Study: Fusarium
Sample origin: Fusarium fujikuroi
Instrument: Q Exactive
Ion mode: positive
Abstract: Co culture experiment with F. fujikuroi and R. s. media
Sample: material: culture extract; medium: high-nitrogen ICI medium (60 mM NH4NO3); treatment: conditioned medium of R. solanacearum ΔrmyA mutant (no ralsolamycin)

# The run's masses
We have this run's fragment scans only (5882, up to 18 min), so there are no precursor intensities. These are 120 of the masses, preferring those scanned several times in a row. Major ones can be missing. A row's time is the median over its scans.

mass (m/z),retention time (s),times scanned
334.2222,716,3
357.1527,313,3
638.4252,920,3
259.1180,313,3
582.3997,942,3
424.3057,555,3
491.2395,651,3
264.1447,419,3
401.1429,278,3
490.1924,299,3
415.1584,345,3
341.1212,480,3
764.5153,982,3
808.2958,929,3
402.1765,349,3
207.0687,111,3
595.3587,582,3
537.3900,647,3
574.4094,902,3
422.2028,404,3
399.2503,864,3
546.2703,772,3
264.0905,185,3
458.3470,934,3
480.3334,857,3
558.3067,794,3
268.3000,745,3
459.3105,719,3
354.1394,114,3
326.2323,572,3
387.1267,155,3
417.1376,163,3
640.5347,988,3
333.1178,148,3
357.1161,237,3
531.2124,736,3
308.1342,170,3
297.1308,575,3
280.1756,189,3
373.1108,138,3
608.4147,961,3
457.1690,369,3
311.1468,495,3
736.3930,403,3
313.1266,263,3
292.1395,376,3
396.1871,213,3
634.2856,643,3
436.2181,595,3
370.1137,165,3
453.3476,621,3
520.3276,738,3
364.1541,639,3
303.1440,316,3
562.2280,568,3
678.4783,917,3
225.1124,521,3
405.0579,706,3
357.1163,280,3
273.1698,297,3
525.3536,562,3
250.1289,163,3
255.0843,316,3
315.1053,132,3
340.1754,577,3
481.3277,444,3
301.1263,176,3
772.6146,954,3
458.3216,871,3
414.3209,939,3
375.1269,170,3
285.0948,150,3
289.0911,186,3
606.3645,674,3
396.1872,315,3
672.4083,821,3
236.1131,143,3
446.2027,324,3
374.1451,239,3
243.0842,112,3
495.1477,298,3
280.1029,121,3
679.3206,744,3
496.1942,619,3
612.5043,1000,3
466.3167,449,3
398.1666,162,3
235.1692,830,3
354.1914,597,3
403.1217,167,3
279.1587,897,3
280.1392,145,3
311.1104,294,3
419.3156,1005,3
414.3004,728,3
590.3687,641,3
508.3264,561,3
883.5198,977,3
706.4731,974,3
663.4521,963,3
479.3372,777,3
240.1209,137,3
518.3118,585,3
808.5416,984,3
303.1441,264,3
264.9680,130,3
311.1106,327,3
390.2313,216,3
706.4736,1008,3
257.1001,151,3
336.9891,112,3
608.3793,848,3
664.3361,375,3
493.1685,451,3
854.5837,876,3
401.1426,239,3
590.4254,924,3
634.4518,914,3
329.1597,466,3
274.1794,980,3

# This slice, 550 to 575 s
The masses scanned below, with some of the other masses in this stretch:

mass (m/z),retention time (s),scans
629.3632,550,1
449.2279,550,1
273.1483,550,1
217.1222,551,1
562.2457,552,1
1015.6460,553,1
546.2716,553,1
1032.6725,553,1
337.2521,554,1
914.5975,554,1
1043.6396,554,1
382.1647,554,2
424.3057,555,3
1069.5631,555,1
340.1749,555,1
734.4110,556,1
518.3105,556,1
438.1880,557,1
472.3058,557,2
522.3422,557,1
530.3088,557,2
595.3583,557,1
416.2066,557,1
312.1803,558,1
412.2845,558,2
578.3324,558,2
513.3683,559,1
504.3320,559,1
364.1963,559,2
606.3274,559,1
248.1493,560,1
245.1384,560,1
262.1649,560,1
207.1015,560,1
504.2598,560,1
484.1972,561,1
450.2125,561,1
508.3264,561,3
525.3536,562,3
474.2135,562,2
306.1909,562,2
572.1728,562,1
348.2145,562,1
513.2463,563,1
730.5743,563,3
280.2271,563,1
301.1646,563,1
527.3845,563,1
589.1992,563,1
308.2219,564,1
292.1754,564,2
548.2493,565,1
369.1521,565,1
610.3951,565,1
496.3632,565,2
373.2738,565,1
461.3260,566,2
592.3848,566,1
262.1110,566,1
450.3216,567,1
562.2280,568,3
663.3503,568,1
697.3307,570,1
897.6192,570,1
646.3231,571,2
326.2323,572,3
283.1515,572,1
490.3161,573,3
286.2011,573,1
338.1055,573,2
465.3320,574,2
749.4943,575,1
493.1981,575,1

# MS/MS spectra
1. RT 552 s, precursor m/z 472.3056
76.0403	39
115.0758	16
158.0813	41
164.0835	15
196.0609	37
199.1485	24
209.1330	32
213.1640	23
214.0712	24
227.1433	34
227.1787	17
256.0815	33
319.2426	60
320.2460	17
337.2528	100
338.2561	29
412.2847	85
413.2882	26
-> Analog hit: glycocholic acid | CC(CCC(=O)NCC(=O)O)C1CCC2C3C(O)CC4CC(O)CCC4(C)C3CC(O)C12C | [M+H-2H2O]+ | delta +42.0106 | +C2H2O. 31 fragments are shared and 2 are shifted. That gives C28H42NO5+. The scaffold is a hypothesis.
Assigned peaks: 412.2847 C26H38NO3+ | 337.2528 C24H33O+ | 319.2426 C24H31+ | 227.1433 C16H19O+ | 213.1640 C16H21+ | 209.1330 C16H17+ | 199.1485 C15H19+ | 158.0813 C7H12NO3+ | 76.0403 C2H6NO2+

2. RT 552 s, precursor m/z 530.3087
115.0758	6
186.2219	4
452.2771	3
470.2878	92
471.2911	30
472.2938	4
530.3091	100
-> Ion C28H45NNaO7+, likely [M+Na]+ of C28H45NO7; structure open. Likely class: Steroids and steroid derivatives.
Assigned peaks: 530.3091 precursor | 470.2878 C26H41NNaO5+ | 115.0758 C6H11O2+

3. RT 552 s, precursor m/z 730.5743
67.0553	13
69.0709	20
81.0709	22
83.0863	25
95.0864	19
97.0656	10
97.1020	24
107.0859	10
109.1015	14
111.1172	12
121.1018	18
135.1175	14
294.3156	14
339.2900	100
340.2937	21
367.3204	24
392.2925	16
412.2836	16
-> The ion is C41H81NO7P+. Likely class: Glycerophospholipids.
Assigned peaks: 412.2836 C19H43NO6P+ | 392.2925 C20H43NO4P+ | 367.3204 C23H43O3+ | 339.2900 C21H39O3+ | 294.3156 C20H40N+ | 135.1175 C10H15+ | 121.1018 C9H13+ | 111.1172 C8H15+ | 109.1015 C8H13+ | 107.0859 C8H11+ | 97.1020 C7H13+ | 97.0656 C6H9O+ | 95.0864 C7H11+ | 83.0863 C6H11+ | 81.0709 C6H9+ | 69.0709 C5H9+ | 67.0553 C5H7+

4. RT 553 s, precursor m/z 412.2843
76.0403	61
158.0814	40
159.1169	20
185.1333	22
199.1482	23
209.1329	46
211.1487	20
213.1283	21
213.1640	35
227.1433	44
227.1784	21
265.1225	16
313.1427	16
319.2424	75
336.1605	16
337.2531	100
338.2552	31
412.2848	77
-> The ion is C26H38NO3+. Likely class: Steroids and steroid derivatives. May be an in-source fragment.
Assigned peaks: 412.2848 precursor | 337.2531 C24H33O+ | 319.2424 C24H31+ | 227.1433 C16H19O+ | 213.1640 C16H21+ | 213.1283 C15H17O+ | 211.1487 C16H19+ | 209.1329 C16H17+ | 199.1482 C15H19+ | 185.1333 C14H17+ | 159.1169 C12H15+ | 158.0814 C7H12NO3+ | 76.0403 C2H6NO2+

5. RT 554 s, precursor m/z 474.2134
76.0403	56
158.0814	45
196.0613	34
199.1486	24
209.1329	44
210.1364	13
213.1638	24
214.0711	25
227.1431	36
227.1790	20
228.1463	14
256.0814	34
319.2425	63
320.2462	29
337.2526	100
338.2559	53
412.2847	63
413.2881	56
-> Tentative composition C25H32NO8+. A better scan would help confirm this.
Assigned peaks: 256.0814 C11H14NO6+ | 227.1790 C17H23+ | 227.1431 C16H19O+ | 214.0711 C9H12NO5+ | 213.1638 C16H21+ | 209.1329 C16H17+ | 199.1486 C15H19+ | 196.0613 C9H10NO4+ | 158.0814 C7H12NO3+ | 76.0403 C2H6NO2+

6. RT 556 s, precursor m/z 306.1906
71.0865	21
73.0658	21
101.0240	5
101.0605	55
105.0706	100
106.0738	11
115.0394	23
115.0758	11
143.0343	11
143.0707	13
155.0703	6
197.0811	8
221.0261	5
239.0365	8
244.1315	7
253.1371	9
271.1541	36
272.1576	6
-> Ion C14H28NO6+, likely [M+NH4]+ of C14H24O6; structure open.
Assigned peaks: 271.1541 C14H23O5+ | 155.0703 C8H11O3+ | 143.0343 C6H7O4+ | 115.0758 C6H11O2+ | 115.0394 C5H7O3+ | 105.0706 C8H9+ | 101.0605 C5H9O2+ | 101.0240 C4H5O3+ | 73.0658 C4H9O+ | 71.0865 C5H11+

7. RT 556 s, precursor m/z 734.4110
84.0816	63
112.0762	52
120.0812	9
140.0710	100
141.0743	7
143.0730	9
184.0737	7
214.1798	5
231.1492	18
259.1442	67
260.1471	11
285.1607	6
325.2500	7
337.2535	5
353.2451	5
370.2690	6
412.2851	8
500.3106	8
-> Tentative composition C40H56N5O8+.
Assigned peaks: 412.2851 C26H38NO3+ | 353.2451 C19H33N2O4+ | 337.2535 C24H33O+ | 325.2500 C18H33N2O3+ | 285.1607 C17H21N2O2+ | 259.1442 C15H19N2O2+ | 231.1492 C14H19N2O+ | 140.0710 C7H10NO2+ | 120.0812 C8H10N+ | 112.0762 C6H10NO+ | 84.0816 C5H10N+

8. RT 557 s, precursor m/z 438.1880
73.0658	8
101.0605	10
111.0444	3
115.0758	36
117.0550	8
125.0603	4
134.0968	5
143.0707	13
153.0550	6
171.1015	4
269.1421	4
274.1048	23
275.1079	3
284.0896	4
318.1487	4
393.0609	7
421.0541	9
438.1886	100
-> Ion C23H29NNaO6+, likely [M+Na]+ of C23H29NO6; structure open.
Assigned peaks: 438.1886 precursor | 284.0896 C14H15NNaO4+ | 274.1048 C13H17NNaO4+ | 269.1421 C17H19NO2+• | 171.1015 C9H15O3+ | 153.0550 C8H9O3+ | 134.0968 C9H12N+ | 125.0603 C7H9O2+ | 117.0550 C5H9O3+ | 115.0758 C6H11O2+ | 111.0444 C6H7O2+ | 101.0605 C5H9O2+ | 73.0658 C4H9O+

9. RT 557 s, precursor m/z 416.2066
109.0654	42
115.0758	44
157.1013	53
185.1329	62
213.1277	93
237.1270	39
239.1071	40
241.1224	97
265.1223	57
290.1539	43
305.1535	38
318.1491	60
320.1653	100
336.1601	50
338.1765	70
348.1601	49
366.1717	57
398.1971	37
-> Comes out with scan 8, and together they fit one molecule, C23H29NO6, as [M+Na]+ there and [M+H]+ here. [M+H]+ of C23H29NO6; a weak lead is CC=C(C=C(C)C=C(C)C=CC=C(C)C(=O)C1C(=O)NC2(O)CCOC12)C(=O)OC or something close to it.
Assigned peaks: 398.1971 C23H28NO5+ | 366.1717 C22H24NO4+ | 348.1601 C22H22NO3+ | 338.1765 C21H24NO3+ | 336.1601 C21H22NO3+ | 320.1653 C21H22NO2+ | 318.1491 C21H20NO2+ | 305.1535 C21H21O2+ | 290.1539 C20H20NO+ | 265.1223 C18H17O2+ | 241.1224 C16H17O2+ | 239.1071 C16H15O2+ | 237.1270 C17H17O+ | 213.1277 C15H17O+ | 185.1329 C14H17+ | 157.1013 C12H13+ | 115.0758 C6H11O2+ | 109.0654 C7H9O+
Structure candidates for C23H29NO6 [M+H]+, most likely first: CC=C(C=C(C)C=C(C)C=CC=C(C)C(=O)C1C(=O)NC2(O)CCOC12)C(=O)OC, p=0.21 | other, p=0.79

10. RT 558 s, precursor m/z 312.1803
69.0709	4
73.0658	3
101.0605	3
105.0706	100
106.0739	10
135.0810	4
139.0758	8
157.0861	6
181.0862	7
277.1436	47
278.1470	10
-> Ion C16H26NO5+, likely [M+NH4]+ of C16H22O5; structure open.
Assigned peaks: 277.1436 C16H21O4+ | 181.0862 C10H13O3+ | 157.0861 C8H13O3+ | 139.0758 C8H11O2+ | 105.0706 C8H9+ | 69.0709 C5H9+

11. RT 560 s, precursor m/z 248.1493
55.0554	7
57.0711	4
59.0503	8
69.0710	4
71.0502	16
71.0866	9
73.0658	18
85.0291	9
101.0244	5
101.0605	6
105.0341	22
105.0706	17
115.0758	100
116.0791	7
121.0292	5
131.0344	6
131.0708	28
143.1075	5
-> Ion C11H22NO5+, likely [M+NH4]+ of C11H18O5; structure open.
Assigned peaks: 143.1075 C8H15O2+ | 131.0708 C6H11O3+ | 131.0344 C5H7O4+ | 121.0292 C7H5O2+ | 115.0758 C6H11O2+ | 105.0706 C8H9+ | 105.0341 C7H5O+ | 101.0605 C5H9O2+ | 101.0244 C4H5O3+ | 85.0291 C4H5O2+ | 73.0658 C4H9O+ | 71.0866 C5H11+ | 71.0502 C4H7O+ | 69.0710 C5H9+ | 59.0503 C3H7O+ | 57.0711 C4H9+ | 55.0554 C4H7+

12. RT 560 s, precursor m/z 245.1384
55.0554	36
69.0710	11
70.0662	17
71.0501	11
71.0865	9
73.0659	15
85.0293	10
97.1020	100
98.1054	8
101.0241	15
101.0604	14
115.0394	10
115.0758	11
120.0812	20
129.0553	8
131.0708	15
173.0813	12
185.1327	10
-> Fragments with one fitting formula: 120.0812 C8H10N+, 115.0394 C5H7O3+, 101.0604 C5H9O2+, 101.0241 C4H5O3+, 97.1020 C7H13+, 85.0293 C4H5O2+, 73.0659 C4H9O+, 71.0865 C5H11+, 71.0501 C4H7O+, 70.0662 C4H8N+, 69.0710 C5H9+, 55.0554 C4H7+. Often a marker: 120.0812 (phenylalanine immonium), 70.0662 (proline immonium); isomers are possible. Formula: undetermined. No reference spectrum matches.

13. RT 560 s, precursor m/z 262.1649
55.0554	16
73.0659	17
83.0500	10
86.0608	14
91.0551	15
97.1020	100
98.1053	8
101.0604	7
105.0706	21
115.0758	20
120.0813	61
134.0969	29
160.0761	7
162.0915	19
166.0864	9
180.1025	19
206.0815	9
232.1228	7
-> The ion is C12H24NO5+.
Assigned peaks: 180.1025 C10H14NO2+ | 166.0864 C9H12NO2+ | 162.0915 C10H12NO+ | 160.0761 C10H10NO+ | 115.0758 C6H11O2+ | 105.0706 C8H9+ | 101.0604 C5H9O2+ | 97.1020 C7H13+ | 91.0551 C7H7+ | 83.0500 C5H7O+ | 73.0659 C4H9O+ | 55.0554 C4H7+

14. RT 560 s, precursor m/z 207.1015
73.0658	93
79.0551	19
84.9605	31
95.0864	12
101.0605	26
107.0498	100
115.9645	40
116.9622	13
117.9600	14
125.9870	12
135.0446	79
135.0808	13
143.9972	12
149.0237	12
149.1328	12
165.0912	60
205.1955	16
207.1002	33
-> Losses from the precursor: C2H2O to 165.0912. Tentative formulas, best first: C12H15O3+ 0.61. Assuming C12H15O3+: assigned ions: 165.0912 C10H13O2+, 149.0237 C8H5O3+, 135.0808 C9H11O+, 135.0446 C8H7O2+, 107.0498 C7H7O+, 101.0605 C5H9O2+, 95.0864 C7H11+, 79.0551 C6H7+, 73.0658 C4H9O+. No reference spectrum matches.

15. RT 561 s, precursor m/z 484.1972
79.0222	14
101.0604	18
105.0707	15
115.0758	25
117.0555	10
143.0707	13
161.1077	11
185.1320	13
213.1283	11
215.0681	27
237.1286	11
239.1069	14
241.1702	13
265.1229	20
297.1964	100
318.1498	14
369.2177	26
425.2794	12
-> Tentative composition C26H30NO8+. A better scan would help confirm this.

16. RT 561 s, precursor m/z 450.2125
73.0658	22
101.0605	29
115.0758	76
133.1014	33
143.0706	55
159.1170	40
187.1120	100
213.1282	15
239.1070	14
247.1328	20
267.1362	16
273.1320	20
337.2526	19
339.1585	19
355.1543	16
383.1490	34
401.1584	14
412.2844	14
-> Ion C23H32NO8+, likely [M+NH4]+ of C23H28O8; structure open.
Assigned peaks: 401.1584 C22H25O7+ | 383.1490 C22H23O6+ | 355.1543 C21H23O5+ | 339.1585 C21H23O4+ | 247.1328 C15H19O3+ | 239.1070 C16H15O2+ | 213.1282 C15H17O+ | 187.1120 C13H15O+ | 159.1170 C12H15+ | 133.1014 C10H13+ | 115.0758 C6H11O2+ | 101.0605 C5H9O2+ | 73.0658 C4H9O+

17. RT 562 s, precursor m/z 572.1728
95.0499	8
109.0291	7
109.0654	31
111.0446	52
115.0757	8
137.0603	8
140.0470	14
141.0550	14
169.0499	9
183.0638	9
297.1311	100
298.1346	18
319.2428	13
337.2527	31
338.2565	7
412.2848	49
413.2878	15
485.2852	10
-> Fragments with one fitting formula: 95.0499 C6H7O+. Formula: undetermined. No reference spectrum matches.

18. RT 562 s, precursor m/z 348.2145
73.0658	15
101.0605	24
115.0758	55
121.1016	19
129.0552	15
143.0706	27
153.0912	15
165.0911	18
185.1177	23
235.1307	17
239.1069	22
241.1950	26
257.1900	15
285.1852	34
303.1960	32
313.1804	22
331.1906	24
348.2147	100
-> [M+Na]+ of C18H31NO4; a weak lead is N-<9,10-dihydrojasmonoyl>-(S)-isoleucine, CCCCCC1C(=O)CCC1CC(=O)NC(C(=O)O)C(C)CC or something close to it. Likely class: Carboxylic acids and derivatives. Another ion of the same compound would help confirm this.
Assigned peaks: 348.2147 precursor | 331.1906 C18H28NaO4+ | 303.1960 C17H28NaO3+ | 285.1852 C17H26NaO2+ | 235.1307 C12H20NaO3+ | 185.1177 C10H17O3+ | 165.0911 C10H13O2+ | 153.0912 C9H13O2+ | 129.0552 C6H9O3+ | 121.1016 C9H13+ | 115.0758 C6H11O2+ | 101.0605 C5H9O2+ | 73.0658 C4H9O+

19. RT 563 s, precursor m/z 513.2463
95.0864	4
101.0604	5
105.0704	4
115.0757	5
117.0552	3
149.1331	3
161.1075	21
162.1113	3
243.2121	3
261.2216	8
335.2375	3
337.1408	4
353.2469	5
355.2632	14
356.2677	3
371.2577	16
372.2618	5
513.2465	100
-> Tentative composition C27H38NaO8+. Another ion of the same compound would help confirm this.

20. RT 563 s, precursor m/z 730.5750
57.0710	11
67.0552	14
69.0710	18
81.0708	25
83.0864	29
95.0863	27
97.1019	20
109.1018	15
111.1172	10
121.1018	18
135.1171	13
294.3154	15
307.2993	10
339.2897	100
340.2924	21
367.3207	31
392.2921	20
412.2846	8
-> The ion is C41H81NO7P+. Likely class: Glycerophospholipids.
Assigned peaks: 412.2846 C19H43NO6P+ | 392.2921 C20H43NO4P+ | 367.3207 C23H43O3+ | 339.2897 C21H39O3+ | 307.2993 C21H39O+ | 294.3154 C20H40N+ | 135.1171 C10H15+ | 121.1018 C9H13+ | 111.1172 C8H15+ | 109.1018 C8H13+ | 97.1019 C7H13+ | 95.0863 C7H11+ | 83.0864 C6H11+ | 81.0708 C6H9+ | 69.0710 C5H9+ | 67.0552 C5H7+ | 57.0710 C4H9+

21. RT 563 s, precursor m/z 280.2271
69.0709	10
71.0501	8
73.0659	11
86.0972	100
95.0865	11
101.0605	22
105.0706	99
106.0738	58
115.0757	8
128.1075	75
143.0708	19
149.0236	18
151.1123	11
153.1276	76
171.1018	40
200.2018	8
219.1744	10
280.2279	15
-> The ion is C17H30NO2+.
Assigned peaks: 280.2279 precursor | 219.1744 C15H23O+ | 200.2018 C12H26NO+ | 153.1276 C10H17O+ | 151.1123 C10H15O+ | 115.0757 C6H11O2+ | 105.0706 C8H9+ | 101.0605 C5H9O2+ | 95.0865 C7H11+ | 73.0659 C4H9O+ | 71.0501 C4H7O+ | 69.0709 C5H9+

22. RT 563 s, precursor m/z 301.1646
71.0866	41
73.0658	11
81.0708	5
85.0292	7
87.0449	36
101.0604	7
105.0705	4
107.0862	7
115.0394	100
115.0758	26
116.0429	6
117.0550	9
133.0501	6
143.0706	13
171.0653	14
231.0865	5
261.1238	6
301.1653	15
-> Tentative composition C15H25O6+. This spectrum alone may not be enough to confirm it.
Assigned peaks: 301.1653 precursor | 231.0865 C10H15O6+ | 171.0653 C8H11O4+ | 133.0501 C5H9O4+ | 117.0550 C5H9O3+ | 115.0758 C6H11O2+ | 115.0394 C5H7O3+ | 107.0862 C8H11+ | 105.0705 C8H9+ | 101.0604 C5H9O2+ | 87.0449 C4H7O2+ | 85.0292 C4H5O2+ | 81.0708 C6H9+ | 73.0658 C4H9O+ | 71.0866 C5H11+

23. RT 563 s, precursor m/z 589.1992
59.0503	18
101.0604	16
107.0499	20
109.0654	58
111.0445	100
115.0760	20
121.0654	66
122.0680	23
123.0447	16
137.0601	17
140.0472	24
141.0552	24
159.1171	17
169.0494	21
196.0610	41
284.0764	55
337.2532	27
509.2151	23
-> Fragments with one fitting formula: 159.1171 C12H15+, 107.0499 C7H7O+, 59.0503 C3H7O+. Formula: undetermined. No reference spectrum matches.

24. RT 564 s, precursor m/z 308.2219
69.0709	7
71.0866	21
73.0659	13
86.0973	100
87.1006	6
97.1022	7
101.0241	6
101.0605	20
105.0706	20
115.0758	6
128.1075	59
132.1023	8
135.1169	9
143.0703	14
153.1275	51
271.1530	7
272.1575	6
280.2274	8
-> The ion is C18H30NO3+. Likely class: Carboxylic acids and derivatives.
Assigned peaks: 280.2274 C17H30NO2+ | 153.1275 C10H17O+ | 135.1169 C10H15+ | 132.1023 C6H14NO2+ | 128.1075 C7H14NO+ | 115.0758 C6H11O2+ | 105.0706 C8H9+ | 101.0605 C5H9O2+ | 101.0241 C4H5O3+ | 97.1022 C7H13+ | 86.0973 C5H12N+ | 73.0659 C4H9O+ | 71.0866 C5H11+ | 69.0709 C5H9+

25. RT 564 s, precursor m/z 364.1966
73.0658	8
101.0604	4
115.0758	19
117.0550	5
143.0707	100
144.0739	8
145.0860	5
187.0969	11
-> Ion C16H30NO8+, likely [M+NH4]+ of C16H26O8; structure open.
Assigned peaks: 187.0969 C9H15O4+ | 145.0860 C7H13O3+ | 117.0550 C5H9O3+ | 115.0758 C6H11O2+ | 101.0604 C5H9O2+ | 73.0658 C4H9O+

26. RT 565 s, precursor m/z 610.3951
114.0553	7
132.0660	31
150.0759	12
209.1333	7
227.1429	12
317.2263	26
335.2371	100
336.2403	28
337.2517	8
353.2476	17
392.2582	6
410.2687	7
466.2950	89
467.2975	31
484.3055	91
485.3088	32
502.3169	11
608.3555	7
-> Fragments with one fitting formula: 132.0660 C5H10NO3+, 114.0553 C5H8NO2+. Formula: undetermined. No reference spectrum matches.

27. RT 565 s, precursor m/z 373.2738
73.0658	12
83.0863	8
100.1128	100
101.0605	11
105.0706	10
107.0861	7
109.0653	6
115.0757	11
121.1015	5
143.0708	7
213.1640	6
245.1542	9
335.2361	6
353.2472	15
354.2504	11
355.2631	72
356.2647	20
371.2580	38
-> The ion is C24H37O3+.

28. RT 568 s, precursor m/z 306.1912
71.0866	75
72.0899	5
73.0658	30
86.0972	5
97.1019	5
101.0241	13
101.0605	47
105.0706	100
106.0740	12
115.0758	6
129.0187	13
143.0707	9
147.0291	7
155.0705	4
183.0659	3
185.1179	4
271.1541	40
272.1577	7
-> Ion C14H28NO6+, likely [M+NH4]+ of C14H24O6; structure open.
Assigned peaks: 271.1541 C14H23O5+ | 155.0705 C8H11O3+ | 147.0291 C5H7O5+ | 129.0187 C5H5O4+ | 115.0758 C6H11O2+ | 105.0706 C8H9+ | 101.0605 C5H9O2+ | 101.0241 C4H5O3+ | 97.1019 C7H13+ | 73.0658 C4H9O+ | 71.0866 C5H11+

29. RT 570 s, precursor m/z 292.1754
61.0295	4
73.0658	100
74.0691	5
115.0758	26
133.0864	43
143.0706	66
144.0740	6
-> Ion C13H26NO6+, likely [M+NH4]+ of C13H22O6; structure open. Likely class: Carboxylic acids and derivatives.
Assigned peaks: 133.0864 C6H13O3+ | 115.0758 C6H11O2+ | 73.0658 C4H9O+ | 61.0295 C2H5O2+

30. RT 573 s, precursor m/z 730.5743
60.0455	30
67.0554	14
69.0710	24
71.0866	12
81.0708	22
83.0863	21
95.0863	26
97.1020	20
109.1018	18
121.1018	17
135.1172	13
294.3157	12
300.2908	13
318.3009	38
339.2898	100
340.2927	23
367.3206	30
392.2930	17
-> The ion is C41H81NO7P+. Likely class: Glycerophospholipids.
Assigned peaks: 392.2930 C20H43NO4P+ | 367.3206 C23H43O3+ | 339.2898 C21H39O3+ | 318.3009 C18H40NO3+ | 300.2908 C18H38NO2+ | 294.3157 C20H40N+ | 135.1172 C10H15+ | 121.1018 C9H13+ | 109.1018 C8H13+ | 97.1020 C7H13+ | 95.0863 C7H11+ | 83.0863 C6H11+ | 81.0708 C6H9+ | 71.0866 C5H11+ | 69.0710 C5H9+ | 67.0554 C5H7+ | 60.0455 C2H6NO+

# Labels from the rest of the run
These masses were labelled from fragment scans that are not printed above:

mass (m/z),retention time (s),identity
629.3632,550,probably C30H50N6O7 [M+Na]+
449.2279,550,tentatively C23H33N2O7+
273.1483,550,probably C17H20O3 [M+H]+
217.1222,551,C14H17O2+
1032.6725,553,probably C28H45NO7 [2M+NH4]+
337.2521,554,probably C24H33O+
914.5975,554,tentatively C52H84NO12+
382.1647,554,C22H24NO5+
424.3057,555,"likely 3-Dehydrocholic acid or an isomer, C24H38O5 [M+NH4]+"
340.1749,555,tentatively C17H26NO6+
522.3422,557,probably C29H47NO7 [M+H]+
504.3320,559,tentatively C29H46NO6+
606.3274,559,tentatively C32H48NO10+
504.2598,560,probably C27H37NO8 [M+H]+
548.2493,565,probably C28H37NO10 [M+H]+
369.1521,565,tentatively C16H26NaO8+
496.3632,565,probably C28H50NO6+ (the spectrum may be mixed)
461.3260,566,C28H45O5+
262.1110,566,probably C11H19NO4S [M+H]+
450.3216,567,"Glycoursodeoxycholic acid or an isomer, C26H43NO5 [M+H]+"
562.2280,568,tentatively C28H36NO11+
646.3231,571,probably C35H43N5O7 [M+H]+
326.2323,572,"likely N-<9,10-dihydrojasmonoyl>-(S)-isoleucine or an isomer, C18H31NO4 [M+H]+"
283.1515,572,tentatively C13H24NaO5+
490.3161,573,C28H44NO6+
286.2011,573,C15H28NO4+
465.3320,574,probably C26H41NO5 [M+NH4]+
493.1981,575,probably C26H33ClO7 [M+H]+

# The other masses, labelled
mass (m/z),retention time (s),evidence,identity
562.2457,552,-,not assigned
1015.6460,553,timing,probably [2M+H]+ of the molecule that gives 1032.6725 (C28H45NO7)
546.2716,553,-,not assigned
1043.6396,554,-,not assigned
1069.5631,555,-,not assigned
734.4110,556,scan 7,tentatively C40H56N5O8+
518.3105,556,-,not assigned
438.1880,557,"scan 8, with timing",probably [M+Na]+ of the molecule that gives 416.2066 (C23H29NO6)
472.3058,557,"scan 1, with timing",probably [M+H-2H2O]+ of the molecule that gives 1032.6725 (C28H45NO7)
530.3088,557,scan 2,probably C28H45NO7 [M+Na]+
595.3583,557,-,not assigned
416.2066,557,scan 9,"tentatively CC=C(C=C(C)C=C(C)C=CC=C(C)C(=O)C1C(=O)NC2(O)CCOC12)C(=O)OC or an isomer, C23H29NO6 [M+H]+"
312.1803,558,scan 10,probably C16H22O5 [M+NH4]+
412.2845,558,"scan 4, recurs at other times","C26H38NO3+ (perhaps background, or a peak's tail)"
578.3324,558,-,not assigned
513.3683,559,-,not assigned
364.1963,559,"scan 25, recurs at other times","probably C16H26O8 [M+NH4]+ (perhaps background, or a peak's tail)"
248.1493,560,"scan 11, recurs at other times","probably C11H18O5 [M+NH4]+ (perhaps background, or a peak's tail)"
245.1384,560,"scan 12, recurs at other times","not assigned (perhaps background, or a peak's tail)"
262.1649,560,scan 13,C12H24NO5+
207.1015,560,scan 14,not assigned
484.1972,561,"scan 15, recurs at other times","tentatively C26H30NO8+ (perhaps background, or a peak's tail)"
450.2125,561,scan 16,probably C23H28O8 [M+NH4]+
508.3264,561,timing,probably [M+H]+ of the molecule that gives 530.3088 (C28H45NO7)
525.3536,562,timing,probably [M+NH4]+ of the molecule that gives 530.3088 (C28H45NO7)
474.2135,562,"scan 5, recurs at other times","tentatively C25H32NO8+ (perhaps background, or a peak's tail)"
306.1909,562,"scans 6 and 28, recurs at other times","probably C14H24O6 [M+NH4]+ (perhaps background, or a peak's tail)"
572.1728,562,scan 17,not assigned
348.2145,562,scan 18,"tentatively N-<9,10-dihydrojasmonoyl>-(S)-isoleucine or an isomer, C18H31NO4 [M+Na]+"
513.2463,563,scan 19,tentatively C27H38NaO8+
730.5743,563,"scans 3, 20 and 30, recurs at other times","C41H81NO7P+ (perhaps background, or a peak's tail)"
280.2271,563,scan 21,C17H30NO2+
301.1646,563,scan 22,tentatively C15H25O6+
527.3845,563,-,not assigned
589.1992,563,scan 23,not assigned
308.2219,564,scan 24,C18H30NO3+
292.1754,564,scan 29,probably C13H22O6 [M+NH4]+
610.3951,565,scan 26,not assigned
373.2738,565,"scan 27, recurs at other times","probably C24H37O3+ (perhaps background, or a peak's tail)"
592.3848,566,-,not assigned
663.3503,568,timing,probably [M+NH4]+ of the molecule that gives 646.3231 (C35H43N5O7)
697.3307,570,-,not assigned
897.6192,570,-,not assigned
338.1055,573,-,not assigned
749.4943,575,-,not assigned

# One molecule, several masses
- At 553 s, 3 masses probably come from one molecule, C28H45NO7: 1032.6725 [2M+NH4]+, 472.3058 [M+H-2H2O]+ and 1015.6460 [2M+H]+.
- At 557 s, 3 masses probably come from one molecule, C28H45NO7: 530.3088 [M+Na]+, 508.3264 [M+H]+ and 525.3536 [M+NH4]+.
- At 557 s, 2 masses probably come from one molecule, tentatively CC=C(C=C(C)C=C(C)C=CC=C(C)C(=O)C1C(=O)NC2(O)CCOC12)C(=O)OC or an isomer (C23H29NO6): 416.2066 [M+H]+ and 438.1880 [M+Na]+.
- At 571 s, 2 masses probably come from one molecule, C35H43N5O7: 646.3231 [M+H]+ and 663.3503 [M+NH4]+.